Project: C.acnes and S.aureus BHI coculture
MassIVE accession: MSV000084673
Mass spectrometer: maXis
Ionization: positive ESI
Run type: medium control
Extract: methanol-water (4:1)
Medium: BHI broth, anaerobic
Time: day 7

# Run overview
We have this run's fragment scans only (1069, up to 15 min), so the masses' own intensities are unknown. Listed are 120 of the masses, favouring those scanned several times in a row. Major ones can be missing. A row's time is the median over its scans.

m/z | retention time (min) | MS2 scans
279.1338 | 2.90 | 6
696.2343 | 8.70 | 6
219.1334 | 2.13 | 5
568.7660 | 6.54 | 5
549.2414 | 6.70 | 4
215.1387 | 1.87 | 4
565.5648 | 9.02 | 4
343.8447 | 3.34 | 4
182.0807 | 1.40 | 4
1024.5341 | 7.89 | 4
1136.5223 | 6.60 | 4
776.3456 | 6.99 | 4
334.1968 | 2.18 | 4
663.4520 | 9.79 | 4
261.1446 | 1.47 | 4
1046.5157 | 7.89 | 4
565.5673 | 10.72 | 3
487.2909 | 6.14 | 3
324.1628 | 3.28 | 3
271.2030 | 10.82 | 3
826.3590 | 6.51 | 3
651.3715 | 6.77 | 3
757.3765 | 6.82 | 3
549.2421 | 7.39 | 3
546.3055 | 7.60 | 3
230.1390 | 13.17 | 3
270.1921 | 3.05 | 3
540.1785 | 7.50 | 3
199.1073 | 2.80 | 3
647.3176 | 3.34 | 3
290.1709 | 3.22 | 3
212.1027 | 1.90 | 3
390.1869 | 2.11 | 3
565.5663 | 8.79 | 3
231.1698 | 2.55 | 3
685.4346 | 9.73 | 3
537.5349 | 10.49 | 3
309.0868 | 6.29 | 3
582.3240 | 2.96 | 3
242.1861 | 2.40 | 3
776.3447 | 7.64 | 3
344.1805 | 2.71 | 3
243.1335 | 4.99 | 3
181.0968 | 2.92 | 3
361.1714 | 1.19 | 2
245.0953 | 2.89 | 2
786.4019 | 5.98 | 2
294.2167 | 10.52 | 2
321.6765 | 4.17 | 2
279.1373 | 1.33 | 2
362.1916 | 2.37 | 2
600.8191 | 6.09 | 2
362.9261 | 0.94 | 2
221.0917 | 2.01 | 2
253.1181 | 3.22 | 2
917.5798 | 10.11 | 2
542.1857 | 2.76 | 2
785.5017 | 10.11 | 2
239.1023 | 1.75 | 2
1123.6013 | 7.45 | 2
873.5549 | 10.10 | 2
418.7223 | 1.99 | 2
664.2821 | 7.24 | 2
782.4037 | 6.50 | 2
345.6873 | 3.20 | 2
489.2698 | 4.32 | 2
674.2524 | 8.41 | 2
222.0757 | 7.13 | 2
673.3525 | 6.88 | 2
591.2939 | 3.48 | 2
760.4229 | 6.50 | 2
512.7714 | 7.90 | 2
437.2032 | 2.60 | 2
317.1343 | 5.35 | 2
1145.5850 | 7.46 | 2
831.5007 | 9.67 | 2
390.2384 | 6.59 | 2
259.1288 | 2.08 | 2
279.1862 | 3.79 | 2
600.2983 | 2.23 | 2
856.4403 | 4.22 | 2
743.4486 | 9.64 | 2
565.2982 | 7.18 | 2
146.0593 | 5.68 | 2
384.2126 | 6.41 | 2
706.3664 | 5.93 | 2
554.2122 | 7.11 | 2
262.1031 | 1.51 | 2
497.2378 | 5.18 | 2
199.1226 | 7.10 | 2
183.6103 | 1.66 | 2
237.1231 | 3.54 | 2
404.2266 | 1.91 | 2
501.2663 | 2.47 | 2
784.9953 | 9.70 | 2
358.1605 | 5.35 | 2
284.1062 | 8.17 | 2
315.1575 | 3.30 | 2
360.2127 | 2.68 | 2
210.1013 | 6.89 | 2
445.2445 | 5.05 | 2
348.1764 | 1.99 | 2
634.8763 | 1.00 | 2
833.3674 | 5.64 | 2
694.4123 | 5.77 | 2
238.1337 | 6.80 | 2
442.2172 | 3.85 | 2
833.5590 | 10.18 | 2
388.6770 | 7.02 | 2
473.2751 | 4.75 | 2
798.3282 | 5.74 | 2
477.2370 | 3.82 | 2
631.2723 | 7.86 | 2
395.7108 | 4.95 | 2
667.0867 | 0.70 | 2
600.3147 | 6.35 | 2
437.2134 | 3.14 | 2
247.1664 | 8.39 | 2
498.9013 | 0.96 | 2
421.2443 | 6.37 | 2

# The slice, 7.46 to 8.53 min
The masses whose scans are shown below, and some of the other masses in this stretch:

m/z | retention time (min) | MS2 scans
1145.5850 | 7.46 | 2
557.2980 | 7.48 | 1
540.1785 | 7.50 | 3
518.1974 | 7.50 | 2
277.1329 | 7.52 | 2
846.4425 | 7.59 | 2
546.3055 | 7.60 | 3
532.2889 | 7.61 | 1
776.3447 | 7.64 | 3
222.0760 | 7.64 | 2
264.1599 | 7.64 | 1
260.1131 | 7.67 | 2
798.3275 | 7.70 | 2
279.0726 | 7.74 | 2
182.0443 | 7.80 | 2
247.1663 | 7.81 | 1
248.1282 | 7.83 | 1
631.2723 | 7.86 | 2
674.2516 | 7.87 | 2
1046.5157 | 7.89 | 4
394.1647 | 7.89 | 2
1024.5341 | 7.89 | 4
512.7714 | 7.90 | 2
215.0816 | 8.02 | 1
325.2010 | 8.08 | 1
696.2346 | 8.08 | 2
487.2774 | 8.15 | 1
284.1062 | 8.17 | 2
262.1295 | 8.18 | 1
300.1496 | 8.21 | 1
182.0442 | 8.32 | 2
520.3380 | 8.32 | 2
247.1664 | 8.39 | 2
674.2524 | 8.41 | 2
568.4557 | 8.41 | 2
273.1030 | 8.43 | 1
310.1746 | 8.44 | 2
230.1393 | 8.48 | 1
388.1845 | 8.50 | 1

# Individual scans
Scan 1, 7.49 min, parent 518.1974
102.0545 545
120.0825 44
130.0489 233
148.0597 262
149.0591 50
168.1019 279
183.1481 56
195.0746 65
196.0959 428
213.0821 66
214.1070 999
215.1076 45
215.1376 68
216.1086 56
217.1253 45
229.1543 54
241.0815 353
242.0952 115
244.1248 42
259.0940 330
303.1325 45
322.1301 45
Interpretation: Tentative composition C21H32N3O12+. Confidence 0.72.
Structure candidates for C21H31N3O12 [M+H]+, most likely first:
  CCC(C)C(NC(=O)C(=O)CCC(=O)O)C(=O)NC(CCC(=O)O)C(=O)NC(CCC(=O)O)C(=O)O (in silico): 5%
  CC(C)CC(NC(=O)C(=O)CCC(=O)O)C(=O)NC(CCC(=O)O)C(=O)NC(CCC(=O)O)C(=O)O (in silico): 5%
  something else: 90%
Fragment ions:
  m/z 102.0545 C4H8NO2+
  m/z 130.0489 C5H8NO3+
  m/z 148.0597 C5H10NO4+
  m/z 149.0591 C9H9O2+
  m/z 168.1019 C9H14NO2+
  m/z 183.1481 C10H19N2O+
  m/z 195.0746 C9H11N2O3+
  m/z 196.0959 C10H14NO3+
  m/z 214.1070 C10H16NO4+
  m/z 215.1376 C10H19N2O3+
  m/z 229.1543 C11H21N2O3+
  m/z 241.0815 C10H13N2O5+
  m/z 242.0952 C18H12N+
  m/z 259.0940 C13H13N3O3+•
  m/z 303.1325 C16H19N2O4+

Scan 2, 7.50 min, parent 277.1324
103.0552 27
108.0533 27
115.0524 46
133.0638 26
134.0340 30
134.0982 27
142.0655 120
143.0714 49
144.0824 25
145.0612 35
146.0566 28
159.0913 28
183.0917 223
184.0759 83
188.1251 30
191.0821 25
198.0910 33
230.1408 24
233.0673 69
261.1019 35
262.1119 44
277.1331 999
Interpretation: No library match. No formula scored well. Small ions: 159.0913 C10H11N2+.

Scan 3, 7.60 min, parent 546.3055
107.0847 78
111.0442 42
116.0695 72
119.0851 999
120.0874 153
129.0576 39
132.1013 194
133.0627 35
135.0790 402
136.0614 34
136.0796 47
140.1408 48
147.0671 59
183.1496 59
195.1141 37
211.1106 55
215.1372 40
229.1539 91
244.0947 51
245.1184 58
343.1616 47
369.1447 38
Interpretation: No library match. No formula scored well. Small ions: 132.1013 C6H14NO2+, 119.0851 C9H11+, 116.0695 C5H10NO2+, 107.0847 C8H11+.

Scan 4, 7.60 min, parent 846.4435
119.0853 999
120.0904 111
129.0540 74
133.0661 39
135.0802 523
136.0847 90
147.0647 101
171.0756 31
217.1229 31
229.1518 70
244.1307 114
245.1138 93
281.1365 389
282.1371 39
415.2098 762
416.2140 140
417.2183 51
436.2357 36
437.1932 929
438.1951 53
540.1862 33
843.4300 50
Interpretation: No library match. No formula scored well. Small ions: 147.0647 C6H11O4+, 135.0802 C9H11O+, 129.0540 C6H9O3+, 119.0853 C9H11+.

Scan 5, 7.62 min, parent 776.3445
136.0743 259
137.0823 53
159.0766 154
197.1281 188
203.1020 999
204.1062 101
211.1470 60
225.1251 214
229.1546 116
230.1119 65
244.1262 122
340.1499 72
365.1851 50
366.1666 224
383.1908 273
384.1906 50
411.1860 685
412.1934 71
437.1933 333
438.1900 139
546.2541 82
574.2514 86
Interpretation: Ion C35H50N7O13+, likely [M+H]+ of C35H49N7O13; structure open. Confidence 0.87. Likely class: Polypeptides.
Fragment ions:
  m/z 136.0743 C8H10NO+
  m/z 137.0823 C6H9N4+
  m/z 159.0766 C6H11N2O3+
  m/z 197.1281 C10H17N2O2+
  m/z 203.1020 C8H15N2O4+
  m/z 211.1470 C16H19+
  m/z 225.1251 C14H15N3+•
  m/z 229.1546 C11H21N2O3+
  m/z 230.1119 C9H16N3O4+
  m/z 244.1262 C8H16N6O3+•
  m/z 365.1851 C22H25N2O3+
  m/z 366.1666 C18H20N7O2+
  m/z 437.1933 C26H29O6+
  m/z 574.2514 C32H36N3O7+

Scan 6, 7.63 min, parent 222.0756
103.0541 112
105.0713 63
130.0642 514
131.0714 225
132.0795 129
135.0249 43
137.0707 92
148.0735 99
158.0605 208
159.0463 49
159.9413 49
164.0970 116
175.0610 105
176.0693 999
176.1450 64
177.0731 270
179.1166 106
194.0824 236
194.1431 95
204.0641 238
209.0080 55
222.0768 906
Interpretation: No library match. Formula candidates: C11H12NO4+ 0.96. Top candidate: [M+H]+ of C11H11NO4. Assuming C11H12NO4+: assigned product ions: 204.0641 C11H10NO3+, 176.0693 C10H10NO2+, 132.0795 C9H10N+, 130.0642 C9H8N+, 103.0541 C8H7+. Neutral losses: H2O to 204.0641, CH2O2 to 176.0693.

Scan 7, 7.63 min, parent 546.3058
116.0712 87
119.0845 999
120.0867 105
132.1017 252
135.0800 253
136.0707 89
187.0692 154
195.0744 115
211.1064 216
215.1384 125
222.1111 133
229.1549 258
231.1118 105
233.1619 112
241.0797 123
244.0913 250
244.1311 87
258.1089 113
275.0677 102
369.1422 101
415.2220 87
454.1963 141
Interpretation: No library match. No formula scored well. Small ions: 135.0800 C9H11O+, 132.1017 C6H14NO2+, 119.0845 C9H11+.

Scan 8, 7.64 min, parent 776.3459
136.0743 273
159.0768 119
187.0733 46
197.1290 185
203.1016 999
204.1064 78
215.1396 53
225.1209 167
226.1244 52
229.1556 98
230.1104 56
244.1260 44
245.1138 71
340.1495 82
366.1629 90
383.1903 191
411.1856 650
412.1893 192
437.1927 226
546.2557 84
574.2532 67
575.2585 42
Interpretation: Ion C35H50N7O13+, likely [M+H]+ of C35H49N7O13; structure open. Confidence 0.87. Likely class: Polypeptides.
Fragment ions:
  m/z 136.0743 C8H10NO+
  m/z 203.1016 C8H15N2O4+
  m/z 225.1209 C9H15N5O2+•
  m/z 245.1138 C11H13N6O+
  m/z 574.2532 C32H36N3O7+
  m/z 575.2585 C29H39N2O10+

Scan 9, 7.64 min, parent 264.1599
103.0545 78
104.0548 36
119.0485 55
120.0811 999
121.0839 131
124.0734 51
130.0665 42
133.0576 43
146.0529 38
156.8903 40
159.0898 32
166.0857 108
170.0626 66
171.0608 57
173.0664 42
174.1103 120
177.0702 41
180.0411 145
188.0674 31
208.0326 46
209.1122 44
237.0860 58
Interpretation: Ion C15H22NO3+, likely [M+H]+ of C15H21NO3; structure open. A better scan would help confirm this. Confidence 0.85.
Fragment ions:
  m/z 103.0545 C8H7+ (C7H15NO3 lost)
  m/z 119.0485 C8H7O+ (C7H15NO2 lost)
  m/z 120.0811 C8H10N+ (C7H12O3 lost)
  m/z 166.0857 C9H12NO2+ (C6H10O lost)

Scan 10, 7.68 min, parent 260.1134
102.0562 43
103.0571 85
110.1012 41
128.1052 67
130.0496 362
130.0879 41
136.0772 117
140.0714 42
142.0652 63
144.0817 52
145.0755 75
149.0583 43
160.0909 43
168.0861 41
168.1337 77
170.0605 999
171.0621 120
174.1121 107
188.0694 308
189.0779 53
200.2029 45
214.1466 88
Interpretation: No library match. No formula scored well. Neutral losses: C3H2O3 to 174.1121. Small ions: 174.1121 C8H16NO3+, 145.0755 C9H9N2+, 130.0496 C5H8NO3+.

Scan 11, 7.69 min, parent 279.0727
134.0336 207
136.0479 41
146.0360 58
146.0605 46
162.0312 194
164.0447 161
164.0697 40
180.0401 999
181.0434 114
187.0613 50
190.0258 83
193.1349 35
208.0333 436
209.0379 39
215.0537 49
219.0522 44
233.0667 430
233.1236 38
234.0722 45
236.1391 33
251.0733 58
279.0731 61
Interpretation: Ion C11H11N4O5+, likely [M+H]+ of C11H10N4O5; structure open. Confidence 0.72.
Structure candidates for C11H10N4O5 [M+H]+, most likely first:
  CC(NC(=O)c1ccc2[nH]c(=O)c(=O)[nH]c2n1)C(=O)O (in silico): 15%
  something else: 85%
Fragment ions:
  m/z 134.0336 C6H4N3O+ (C5H7NO4 lost)
  m/z 162.0312 C9H6O3+•
  m/z 164.0447 C7H6N3O2+ (C4H5NO3 lost)
  m/z 180.0401 C7H6N3O3+ (C4H5NO2 lost)
  m/z 187.0613 C9H7N4O+ (C2H4O4 lost)
  m/z 233.0667 C10H9N4O3+ (CH2O2 lost)
  m/z 279.0731 C11H11N4O5+ precursor

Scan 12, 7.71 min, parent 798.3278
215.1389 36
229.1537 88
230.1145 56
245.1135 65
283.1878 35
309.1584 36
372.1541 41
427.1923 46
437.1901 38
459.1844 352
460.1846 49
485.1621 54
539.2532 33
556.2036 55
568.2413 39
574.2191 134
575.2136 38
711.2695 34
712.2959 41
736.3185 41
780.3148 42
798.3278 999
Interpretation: Elutes with scan 5, and together they fit one molecule, C35H49N7O13, as [M+H]+ there and [M+Na]+ here. So this ion is probably C35H49N7NaO13+.
Fragment ions:
  m/z 229.1537 C11H21N2O3+
  m/z 309.1584 C19H21N2O2+
  m/z 780.3148 C35H47N7NaO12+ (H2O lost)
  m/z 798.3278 C35H49N7NaO13+ precursor

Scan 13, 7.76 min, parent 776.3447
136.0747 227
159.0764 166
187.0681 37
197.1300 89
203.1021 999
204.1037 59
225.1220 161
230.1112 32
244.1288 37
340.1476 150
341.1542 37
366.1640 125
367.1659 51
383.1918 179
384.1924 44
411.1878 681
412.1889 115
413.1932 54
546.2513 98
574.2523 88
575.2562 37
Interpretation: Ion C35H50N7O13+, likely [M+H]+ of C35H49N7O13; structure open. Confidence 0.94. Likely class: Polypeptides.
Structure candidates for C35H49N7O13 [M+H]+, most likely first:
  CC(C)CC(NC(=O)C1CCC(=O)N1)C(=O)NC(CC(=O)O)C(=O)NC(C)C(=O)NC(Cc1ccc(O)cc1)C(=O)N1CCCC1C(=O)NC(CO)C(=O)O (in silico): 10%
  something else: 90%
Fragment ions:
  m/z 136.0747 C8H10NO+
  m/z 159.0764 C6H11N2O3+
  m/z 225.1220 C11H17N2O3+
  m/z 383.1918 C17H27N4O6+
  m/z 574.2523 C32H36N3O7+

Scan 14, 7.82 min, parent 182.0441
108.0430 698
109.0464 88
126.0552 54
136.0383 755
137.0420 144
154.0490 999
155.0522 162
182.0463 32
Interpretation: Tentative composition C8H8NO4+. The call may need more than this one scan. Confidence 0.81.
Fragment ions:
  m/z 108.0430 C6H6NO+ (C2H2O3 lost)
  m/z 126.0552 C6H8NO2+ (C2O2 lost)
  m/z 136.0383 C7H6NO2+ (CH2O2 lost)
  m/z 154.0490 C7H8NO3+ (CO lost)

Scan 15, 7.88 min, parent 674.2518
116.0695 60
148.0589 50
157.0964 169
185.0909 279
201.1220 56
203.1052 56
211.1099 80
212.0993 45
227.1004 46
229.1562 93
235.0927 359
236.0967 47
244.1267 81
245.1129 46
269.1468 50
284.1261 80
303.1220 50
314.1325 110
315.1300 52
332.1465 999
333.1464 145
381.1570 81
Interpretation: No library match. No formula scored well. Small ions: 157.0964 C7H13N2O2+, 116.0695 C5H10NO2+.

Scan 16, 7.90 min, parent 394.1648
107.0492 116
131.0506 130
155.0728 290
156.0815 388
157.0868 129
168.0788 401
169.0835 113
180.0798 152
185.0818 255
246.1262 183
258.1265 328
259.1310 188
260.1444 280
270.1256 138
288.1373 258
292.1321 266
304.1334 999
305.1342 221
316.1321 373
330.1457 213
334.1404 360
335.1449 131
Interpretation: Tentative composition C23H24NO5+.

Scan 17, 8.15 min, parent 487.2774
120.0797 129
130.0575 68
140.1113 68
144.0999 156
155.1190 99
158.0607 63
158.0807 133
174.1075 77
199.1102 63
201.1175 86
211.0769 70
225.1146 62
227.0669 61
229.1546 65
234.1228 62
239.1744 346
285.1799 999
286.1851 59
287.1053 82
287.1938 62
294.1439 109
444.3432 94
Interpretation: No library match. No formula scored well. Small ions: 158.0807 C7H12NO3+, 120.0797 C8H10N+.

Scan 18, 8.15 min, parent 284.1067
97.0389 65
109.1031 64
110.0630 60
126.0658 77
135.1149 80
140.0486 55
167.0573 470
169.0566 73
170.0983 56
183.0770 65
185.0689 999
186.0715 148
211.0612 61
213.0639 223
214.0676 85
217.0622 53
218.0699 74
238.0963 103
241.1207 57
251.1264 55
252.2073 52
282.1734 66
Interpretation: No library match. No formula scored well. Small ions: 126.0658 C5H8N3O+, 97.0389 C4H5N2O+.

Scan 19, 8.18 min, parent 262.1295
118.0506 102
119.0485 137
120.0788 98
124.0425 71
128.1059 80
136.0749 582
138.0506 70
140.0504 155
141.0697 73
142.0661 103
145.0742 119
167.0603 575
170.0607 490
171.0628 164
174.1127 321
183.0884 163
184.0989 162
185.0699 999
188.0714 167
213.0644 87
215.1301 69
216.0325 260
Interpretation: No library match. Formula candidates: C12H16N5O2+ 0.15. Small ions: 167.0603 C11H7N2+, 141.0697 C11H9+.

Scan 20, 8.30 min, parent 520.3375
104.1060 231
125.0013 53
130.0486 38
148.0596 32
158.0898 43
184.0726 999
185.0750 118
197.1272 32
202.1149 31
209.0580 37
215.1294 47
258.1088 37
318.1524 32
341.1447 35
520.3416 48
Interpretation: lysophosphatidylcholine; LPC 18:2; C26H50NO7P; [M+H]+.
Fragment ions:
  m/z 104.1060 C5H14NO+
  m/z 184.0726 C5H15NO4P+
  m/z 520.3416 C26H51NO7P+ precursor

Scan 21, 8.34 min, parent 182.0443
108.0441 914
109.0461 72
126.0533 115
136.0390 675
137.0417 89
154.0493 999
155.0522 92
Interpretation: Ion formula C8H8NO4+; adduct and structure open. May be an in-source fragment. Confidence 0.97.
Fragment ions:
  m/z 108.0441 C6H6NO+ (C2H2O3 lost)
  m/z 136.0390 C7H6NO2+ (CH2O2 lost)
  m/z 154.0493 C7H8NO3+ (CO lost)

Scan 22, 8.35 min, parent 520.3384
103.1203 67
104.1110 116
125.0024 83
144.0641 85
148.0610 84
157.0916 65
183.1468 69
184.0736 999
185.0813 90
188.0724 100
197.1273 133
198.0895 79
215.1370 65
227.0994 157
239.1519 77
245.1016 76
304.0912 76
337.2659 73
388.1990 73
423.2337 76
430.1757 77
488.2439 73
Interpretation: Ion formula C26H51NO7P+; adduct and structure open.

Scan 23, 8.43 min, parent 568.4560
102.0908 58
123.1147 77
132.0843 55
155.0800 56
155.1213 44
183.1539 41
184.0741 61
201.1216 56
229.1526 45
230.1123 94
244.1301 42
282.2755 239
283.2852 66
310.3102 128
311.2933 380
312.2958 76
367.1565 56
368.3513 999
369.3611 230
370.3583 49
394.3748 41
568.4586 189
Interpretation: Tentative composition C33H62NO6+. Confidence 0.60.
Fragment ions:
  m/z 102.0908 C5H12NO+
  m/z 310.3102 C20H40NO+
  m/z 311.2933 C20H39O2+
  m/z 368.3513 C23H46NO2+
  m/z 568.4586 C33H62NO6+ precursor

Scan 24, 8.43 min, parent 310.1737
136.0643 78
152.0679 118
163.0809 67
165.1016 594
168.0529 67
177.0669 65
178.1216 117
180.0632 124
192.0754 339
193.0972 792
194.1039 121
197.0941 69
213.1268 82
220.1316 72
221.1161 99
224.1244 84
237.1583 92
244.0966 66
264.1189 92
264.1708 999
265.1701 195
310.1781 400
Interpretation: Ion C15H24N3O4+, likely [M+H]+ of C15H23N3O4; structure open. Confidence 0.94.
Fragment ions:
  m/z 165.1016 C9H13N2O+ (C6H11NO3 lost)
  m/z 178.1216 C11H16NO+ (C4H8N2O3 lost)
  m/z 192.0754 C9H10N3O2+ (C6H14O2 lost)
  m/z 193.0972 C10H13N2O2+ (C5H11NO2 lost)
  m/z 194.1039 C10H14N2O2+•
  m/z 220.1316 C13H18NO2+ (C2H6N2O2 lost)
  m/z 221.1161 C13H17O3+ (C2H7N3O lost)
  m/z 237.1583 C13H21N2O2+ (C2H3NO2 lost)
  m/z 310.1781 C15H24N3O4+ precursor

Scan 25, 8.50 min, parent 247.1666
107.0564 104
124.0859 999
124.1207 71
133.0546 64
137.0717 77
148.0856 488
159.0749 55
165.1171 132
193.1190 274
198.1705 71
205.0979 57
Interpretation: Tentative composition C12H19N6+. Confidence 0.74.
Fragment ions:
  m/z 124.0859 C6H10N3+ (C6H9N3 lost)
  m/z 148.0856 C8H10N3+ (C4H9N3 lost)
  m/z 193.1190 C8H13N6+ (C4H6 lost)

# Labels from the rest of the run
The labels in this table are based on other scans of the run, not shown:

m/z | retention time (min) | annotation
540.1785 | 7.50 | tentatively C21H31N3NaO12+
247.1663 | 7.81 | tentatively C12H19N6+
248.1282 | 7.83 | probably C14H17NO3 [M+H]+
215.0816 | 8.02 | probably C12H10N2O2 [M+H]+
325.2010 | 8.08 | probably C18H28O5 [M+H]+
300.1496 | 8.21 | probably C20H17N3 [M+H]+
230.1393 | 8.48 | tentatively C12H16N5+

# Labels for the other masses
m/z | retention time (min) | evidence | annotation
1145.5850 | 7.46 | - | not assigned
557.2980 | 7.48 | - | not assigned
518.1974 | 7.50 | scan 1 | tentatively C21H32N3O12+
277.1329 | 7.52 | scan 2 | not assigned
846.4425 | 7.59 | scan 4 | not assigned
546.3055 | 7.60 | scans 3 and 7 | not assigned
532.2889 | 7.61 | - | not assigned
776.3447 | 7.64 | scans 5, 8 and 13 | probably C35H49N7O13 [M+H]+
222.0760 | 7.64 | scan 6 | not assigned
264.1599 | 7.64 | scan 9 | probably C15H21NO3 [M+H]+
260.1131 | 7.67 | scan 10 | not assigned
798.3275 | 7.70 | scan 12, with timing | probably [M+Na]+ of the molecule that gives 776.3447 (C35H49N7O13)
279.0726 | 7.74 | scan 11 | probably C11H10N4O5 [M+H]+
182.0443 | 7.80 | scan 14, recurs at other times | tentatively C8H8NO4+ (perhaps background, or a peak's tail)
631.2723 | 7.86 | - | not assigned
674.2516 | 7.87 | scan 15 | not assigned
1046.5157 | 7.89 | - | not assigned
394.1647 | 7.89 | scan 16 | tentatively C23H24NO5+
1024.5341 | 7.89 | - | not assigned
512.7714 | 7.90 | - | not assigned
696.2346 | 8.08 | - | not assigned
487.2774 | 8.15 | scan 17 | not assigned
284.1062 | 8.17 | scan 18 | not assigned
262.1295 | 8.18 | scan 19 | not assigned
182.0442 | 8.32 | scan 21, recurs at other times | C8H8NO4+ (perhaps background, or a peak's tail)
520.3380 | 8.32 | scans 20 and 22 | LPC 18:2, C26H50NO7P [M+H]+
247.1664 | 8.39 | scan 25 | tentatively C12H19N6+
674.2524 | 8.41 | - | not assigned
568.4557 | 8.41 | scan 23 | tentatively C33H62NO6+
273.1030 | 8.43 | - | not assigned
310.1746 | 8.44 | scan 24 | probably C15H23N3O4 [M+H]+
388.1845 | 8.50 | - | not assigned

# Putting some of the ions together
- At 7.64 min, 2 masses probably come from one molecule, C35H49N7O13: 776.3447 [M+H]+ and 798.3275 [M+Na]+.